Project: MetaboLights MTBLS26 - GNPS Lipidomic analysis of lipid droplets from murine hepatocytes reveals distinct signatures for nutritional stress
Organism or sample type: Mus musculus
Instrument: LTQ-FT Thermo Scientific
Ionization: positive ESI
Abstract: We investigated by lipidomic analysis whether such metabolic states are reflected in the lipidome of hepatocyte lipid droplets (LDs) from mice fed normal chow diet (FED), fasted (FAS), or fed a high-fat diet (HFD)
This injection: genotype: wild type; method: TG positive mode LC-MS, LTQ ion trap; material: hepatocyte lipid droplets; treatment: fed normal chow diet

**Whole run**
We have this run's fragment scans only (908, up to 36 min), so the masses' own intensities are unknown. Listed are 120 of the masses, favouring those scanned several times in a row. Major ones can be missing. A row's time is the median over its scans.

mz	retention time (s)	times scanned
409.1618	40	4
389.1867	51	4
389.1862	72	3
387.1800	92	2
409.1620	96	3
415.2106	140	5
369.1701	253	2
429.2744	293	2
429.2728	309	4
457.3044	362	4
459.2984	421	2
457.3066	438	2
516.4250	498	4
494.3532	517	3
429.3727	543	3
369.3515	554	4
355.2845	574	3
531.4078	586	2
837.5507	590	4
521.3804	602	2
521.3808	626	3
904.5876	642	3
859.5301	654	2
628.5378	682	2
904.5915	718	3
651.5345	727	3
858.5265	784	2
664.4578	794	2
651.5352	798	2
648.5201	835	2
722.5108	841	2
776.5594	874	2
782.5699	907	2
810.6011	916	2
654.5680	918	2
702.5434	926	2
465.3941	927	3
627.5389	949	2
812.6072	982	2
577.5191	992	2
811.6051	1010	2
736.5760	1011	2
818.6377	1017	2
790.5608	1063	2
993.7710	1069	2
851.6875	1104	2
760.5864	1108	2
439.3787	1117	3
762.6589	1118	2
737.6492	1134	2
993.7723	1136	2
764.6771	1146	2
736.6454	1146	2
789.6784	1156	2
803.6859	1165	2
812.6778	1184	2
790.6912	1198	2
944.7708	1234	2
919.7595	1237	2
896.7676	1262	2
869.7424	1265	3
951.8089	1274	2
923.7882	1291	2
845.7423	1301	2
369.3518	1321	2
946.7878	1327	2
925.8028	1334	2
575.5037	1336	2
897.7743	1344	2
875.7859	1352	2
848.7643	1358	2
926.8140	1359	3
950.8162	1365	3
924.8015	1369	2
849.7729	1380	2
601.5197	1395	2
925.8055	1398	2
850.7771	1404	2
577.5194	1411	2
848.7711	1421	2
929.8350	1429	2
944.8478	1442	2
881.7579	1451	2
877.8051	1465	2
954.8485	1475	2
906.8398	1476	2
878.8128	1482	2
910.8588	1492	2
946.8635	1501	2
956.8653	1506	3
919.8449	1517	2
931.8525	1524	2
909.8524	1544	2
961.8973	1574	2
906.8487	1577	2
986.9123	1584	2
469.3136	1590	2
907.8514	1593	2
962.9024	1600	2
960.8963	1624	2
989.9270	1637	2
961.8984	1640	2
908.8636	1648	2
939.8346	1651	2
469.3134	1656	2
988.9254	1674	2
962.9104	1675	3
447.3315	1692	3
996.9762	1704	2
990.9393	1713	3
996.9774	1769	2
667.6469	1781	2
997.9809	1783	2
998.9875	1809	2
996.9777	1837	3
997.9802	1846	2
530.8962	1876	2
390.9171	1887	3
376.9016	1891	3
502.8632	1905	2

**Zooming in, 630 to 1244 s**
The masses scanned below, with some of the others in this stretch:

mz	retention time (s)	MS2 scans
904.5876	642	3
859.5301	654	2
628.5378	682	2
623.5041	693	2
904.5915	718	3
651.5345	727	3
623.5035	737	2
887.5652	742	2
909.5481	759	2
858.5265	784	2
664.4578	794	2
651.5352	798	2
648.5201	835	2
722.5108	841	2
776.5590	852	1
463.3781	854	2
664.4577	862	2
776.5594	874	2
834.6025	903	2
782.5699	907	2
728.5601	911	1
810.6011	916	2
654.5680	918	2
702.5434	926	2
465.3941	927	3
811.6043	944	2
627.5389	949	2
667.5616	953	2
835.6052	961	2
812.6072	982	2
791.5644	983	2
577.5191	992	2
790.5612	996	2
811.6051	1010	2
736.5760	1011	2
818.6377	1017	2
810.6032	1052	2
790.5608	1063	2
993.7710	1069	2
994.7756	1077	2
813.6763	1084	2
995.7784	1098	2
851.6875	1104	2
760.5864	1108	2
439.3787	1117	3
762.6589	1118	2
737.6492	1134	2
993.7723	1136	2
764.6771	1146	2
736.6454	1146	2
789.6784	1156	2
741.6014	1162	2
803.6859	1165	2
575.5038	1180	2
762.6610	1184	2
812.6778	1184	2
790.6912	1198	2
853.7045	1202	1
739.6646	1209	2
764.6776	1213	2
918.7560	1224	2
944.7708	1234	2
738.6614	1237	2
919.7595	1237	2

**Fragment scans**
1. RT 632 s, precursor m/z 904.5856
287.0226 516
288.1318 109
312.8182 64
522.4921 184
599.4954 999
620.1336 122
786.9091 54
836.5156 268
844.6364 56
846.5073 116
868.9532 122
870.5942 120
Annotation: Tentatively the lipid PI 38:4 (C47H83O13P, [M+NH4]+). This scan alone may not settle the call.
Assigned peaks:
- 288.1318 C9H22NO9+
- 846.5073 C43H77NO13P+ (C4H10 lost)

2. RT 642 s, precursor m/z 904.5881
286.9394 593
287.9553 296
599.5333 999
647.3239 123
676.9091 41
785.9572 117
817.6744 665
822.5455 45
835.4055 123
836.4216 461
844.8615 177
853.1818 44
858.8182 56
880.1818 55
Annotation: Tentative composition C47H87NO13P+. This scan alone may not settle the call. Much of the strong signal is not assigned to this ion.

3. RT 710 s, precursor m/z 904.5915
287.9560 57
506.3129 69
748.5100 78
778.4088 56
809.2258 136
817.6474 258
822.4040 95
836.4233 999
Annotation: Tentative composition C47H87NO13P+. Much of the strong signal is not assigned to this ion.

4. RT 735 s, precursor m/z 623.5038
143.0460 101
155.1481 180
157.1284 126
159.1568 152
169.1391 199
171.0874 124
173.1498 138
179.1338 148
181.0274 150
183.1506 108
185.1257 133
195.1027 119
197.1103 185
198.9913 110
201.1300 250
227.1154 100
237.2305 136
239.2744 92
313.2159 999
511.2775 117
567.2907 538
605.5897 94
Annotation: Tentative composition C41H67O4+. This scan alone may not settle the call. Much of the strong signal is not assigned to this ion.

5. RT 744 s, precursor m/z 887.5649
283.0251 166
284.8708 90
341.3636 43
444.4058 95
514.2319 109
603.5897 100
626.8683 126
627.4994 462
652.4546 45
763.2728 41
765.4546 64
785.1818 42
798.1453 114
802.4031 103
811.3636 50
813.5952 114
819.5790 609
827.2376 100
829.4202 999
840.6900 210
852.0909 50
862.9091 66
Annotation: Tentative composition C45H85NaO13P+. Much of the strong signal is not assigned to this ion.

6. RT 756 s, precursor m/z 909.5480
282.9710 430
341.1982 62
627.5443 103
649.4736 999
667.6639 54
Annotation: Tentative composition C47H83NaO13P+.

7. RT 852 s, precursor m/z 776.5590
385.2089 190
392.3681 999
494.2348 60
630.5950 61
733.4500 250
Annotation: Tentative composition C45H79NO7P+. This scan alone may not settle the call.
Assigned peaks:
- 494.2348 C25H37NO7P+

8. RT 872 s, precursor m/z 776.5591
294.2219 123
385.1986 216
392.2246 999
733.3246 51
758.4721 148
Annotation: Tentative composition C45H79NO7P+. This scan alone may not settle the call.
Assigned peaks:
- 392.2246 C25H30NO3+

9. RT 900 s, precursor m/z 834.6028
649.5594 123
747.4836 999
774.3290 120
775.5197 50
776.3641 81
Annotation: Tentative composition C46H86NNaO8P+. Another ion of the same compound would help confirm this.

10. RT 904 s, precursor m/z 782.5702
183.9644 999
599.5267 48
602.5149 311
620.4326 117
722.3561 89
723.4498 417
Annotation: Tentatively the lipid PC 36:4 (C44H80NO8P, [M+H]+). This scan alone may not settle the call.
Assigned peaks:
- 183.9644 C2H3NO7P+
- 602.5149 C38H68NO4+
- 620.4326 C32H63NO8P+

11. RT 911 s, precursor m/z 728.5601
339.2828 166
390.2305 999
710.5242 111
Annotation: Tentative composition C41H79NO7P+.

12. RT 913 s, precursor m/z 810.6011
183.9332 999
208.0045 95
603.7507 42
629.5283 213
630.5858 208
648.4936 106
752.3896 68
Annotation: Tentative composition C46H85NO8P+. Much of the strong signal is not assigned to this ion.

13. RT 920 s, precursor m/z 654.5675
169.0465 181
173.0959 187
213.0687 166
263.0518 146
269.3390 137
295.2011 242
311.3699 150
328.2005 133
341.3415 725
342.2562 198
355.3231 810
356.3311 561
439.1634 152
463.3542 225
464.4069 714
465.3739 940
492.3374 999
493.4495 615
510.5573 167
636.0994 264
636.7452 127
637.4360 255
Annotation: Tentative composition C39H76NO6+.
Assigned peaks:
- 173.0959 C12H13O+
- 311.3699 C22H47+
- 341.3415 C22H45O2+
- 356.3311 C25H42N+
- 464.4069 C29H54NO3+
- 510.5573 C34H72NO+

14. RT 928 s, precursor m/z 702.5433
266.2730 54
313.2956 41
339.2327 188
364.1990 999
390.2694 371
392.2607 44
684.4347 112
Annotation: Tentative composition C39H77NO7P+.

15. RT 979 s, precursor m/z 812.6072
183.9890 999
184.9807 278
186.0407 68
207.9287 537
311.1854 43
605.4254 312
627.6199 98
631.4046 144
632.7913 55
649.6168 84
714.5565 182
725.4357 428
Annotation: Tentative composition C46H85NO8P+. The selected precursor is its M+2 isotope peak.

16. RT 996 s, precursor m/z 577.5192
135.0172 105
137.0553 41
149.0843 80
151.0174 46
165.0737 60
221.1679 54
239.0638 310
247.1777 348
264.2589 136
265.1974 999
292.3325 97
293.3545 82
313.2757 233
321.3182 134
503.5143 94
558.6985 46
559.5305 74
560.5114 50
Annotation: Tentative composition C37H69O4+.
Assigned peaks:
- 265.1974 C20H25+
- 313.2757 C19H37O3+
- 321.3182 C22H41O+
- 503.5143 C35H67O+ (C2H2O3 lost)

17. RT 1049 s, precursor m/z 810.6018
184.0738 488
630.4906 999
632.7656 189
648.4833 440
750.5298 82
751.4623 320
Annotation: Tentative composition C46H85NO8P+.

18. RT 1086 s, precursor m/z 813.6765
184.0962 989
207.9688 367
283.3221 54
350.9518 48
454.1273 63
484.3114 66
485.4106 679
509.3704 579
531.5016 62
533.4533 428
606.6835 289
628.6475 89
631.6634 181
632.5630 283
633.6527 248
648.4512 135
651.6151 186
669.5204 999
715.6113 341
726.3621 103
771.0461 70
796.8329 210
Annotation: Tentative composition C51H90NO6+. The selected precursor is its M+1 isotope peak.

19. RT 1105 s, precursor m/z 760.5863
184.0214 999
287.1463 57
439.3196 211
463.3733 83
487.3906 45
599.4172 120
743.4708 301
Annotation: Tentative composition C42H83NO8P+.

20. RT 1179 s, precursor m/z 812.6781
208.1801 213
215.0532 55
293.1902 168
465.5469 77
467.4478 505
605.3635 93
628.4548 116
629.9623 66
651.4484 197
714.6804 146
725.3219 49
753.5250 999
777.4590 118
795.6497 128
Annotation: Tentative composition C51H90NO6+. This scan alone may not settle the call. Much of the strong signal is not assigned to this ion.

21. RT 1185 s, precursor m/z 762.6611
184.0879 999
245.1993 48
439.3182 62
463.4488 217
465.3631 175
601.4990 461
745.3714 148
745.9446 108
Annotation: Tentative composition C47H88NO6+.
Assigned peaks:
- 463.4488 C31H59O2+

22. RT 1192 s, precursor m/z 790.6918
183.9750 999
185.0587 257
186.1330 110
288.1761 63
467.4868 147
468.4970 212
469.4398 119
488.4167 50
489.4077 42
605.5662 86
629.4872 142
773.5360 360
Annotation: Tentative composition C49H92NO6+. This scan alone may not settle the call. Much of the strong signal is not assigned to this ion.

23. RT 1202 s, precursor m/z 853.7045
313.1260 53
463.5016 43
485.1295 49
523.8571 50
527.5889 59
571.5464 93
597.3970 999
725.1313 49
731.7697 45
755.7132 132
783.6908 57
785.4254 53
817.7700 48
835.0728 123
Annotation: Tentative composition C53H93N2O6+. Another ion of the same compound would help confirm this.
Assigned peaks:
- 463.5016 C31H63N2+

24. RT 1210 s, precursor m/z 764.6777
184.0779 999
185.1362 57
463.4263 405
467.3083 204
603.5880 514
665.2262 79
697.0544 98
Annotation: Tentative composition C47H90NO6+. This scan alone may not settle the call. Much of the strong signal is not assigned to this ion.

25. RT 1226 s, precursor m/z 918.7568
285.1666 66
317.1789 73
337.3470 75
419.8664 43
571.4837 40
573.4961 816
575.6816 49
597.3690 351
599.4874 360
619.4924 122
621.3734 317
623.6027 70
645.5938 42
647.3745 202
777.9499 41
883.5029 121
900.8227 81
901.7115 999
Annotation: Tentative composition C59H100NO6+.

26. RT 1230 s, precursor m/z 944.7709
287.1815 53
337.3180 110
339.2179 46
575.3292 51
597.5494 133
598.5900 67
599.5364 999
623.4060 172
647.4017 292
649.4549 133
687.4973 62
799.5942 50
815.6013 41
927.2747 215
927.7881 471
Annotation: Tentative composition C61H102NO6+. This scan alone may not settle the call. Much of the strong signal is not assigned to this ion.

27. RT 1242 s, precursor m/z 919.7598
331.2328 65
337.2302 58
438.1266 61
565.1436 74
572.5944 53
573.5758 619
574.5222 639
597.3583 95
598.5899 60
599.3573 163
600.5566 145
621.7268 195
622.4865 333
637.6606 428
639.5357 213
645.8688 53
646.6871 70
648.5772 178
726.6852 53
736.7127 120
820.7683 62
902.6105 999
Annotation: Tentative composition C59H100NO6+. The selected precursor is its M+1 isotope peak.

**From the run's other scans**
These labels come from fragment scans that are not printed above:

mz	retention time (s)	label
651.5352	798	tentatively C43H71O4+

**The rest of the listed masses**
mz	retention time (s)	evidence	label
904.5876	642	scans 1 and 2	tentatively PI 38:4, C47H83O13P [M+NH4]+
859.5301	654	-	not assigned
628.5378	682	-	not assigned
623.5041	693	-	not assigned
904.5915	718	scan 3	tentatively C47H87NO13P+ (the spectrum may be mixed)
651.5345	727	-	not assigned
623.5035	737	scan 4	tentatively C41H67O4+ (the spectrum may be mixed)
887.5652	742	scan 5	tentatively C45H85NaO13P+ (the spectrum may be mixed)
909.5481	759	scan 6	tentatively C47H83NaO13P+
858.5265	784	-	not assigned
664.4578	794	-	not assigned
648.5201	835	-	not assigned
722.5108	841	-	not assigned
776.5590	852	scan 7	tentatively C45H79NO7P+
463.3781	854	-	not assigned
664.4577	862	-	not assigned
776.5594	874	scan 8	tentatively C45H79NO7P+
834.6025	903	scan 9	tentatively C46H86NNaO8P+
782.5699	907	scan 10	tentatively PC 36:4, C44H80NO8P [M+H]+
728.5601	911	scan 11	tentatively C41H79NO7P+
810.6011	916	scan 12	tentatively C46H85NO8P+ (the spectrum may be mixed)
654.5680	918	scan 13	tentatively C39H76NO6+
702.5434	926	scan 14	tentatively C39H77NO7P+
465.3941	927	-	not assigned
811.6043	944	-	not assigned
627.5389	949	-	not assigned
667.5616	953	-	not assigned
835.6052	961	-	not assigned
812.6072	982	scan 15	perhaps an isotope peak of C46H85NO8P+
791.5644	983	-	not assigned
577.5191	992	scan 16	tentatively C37H69O4+
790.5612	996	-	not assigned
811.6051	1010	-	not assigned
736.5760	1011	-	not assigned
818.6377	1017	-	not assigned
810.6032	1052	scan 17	tentatively C46H85NO8P+
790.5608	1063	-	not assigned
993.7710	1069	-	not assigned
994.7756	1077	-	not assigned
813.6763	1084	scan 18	perhaps an isotope peak of C51H90NO6+
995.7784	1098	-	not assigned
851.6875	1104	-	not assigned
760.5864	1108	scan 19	tentatively C42H83NO8P+
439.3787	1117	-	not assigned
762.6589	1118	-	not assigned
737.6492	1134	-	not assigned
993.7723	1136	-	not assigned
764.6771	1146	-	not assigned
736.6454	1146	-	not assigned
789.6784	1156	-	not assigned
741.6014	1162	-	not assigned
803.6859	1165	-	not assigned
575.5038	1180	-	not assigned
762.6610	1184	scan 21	tentatively C47H88NO6+
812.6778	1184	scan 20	tentatively C51H90NO6+ (the spectrum may be mixed)
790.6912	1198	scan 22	tentatively C49H92NO6+ (the spectrum may be mixed)
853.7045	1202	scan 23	tentatively C53H93N2O6+
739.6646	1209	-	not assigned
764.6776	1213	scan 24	tentatively C47H90NO6+ (the spectrum may be mixed)
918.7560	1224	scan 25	tentatively C59H100NO6+
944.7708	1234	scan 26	tentatively C61H102NO6+ (the spectrum may be mixed)
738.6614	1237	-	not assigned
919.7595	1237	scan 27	perhaps an isotope peak of C59H100NO6+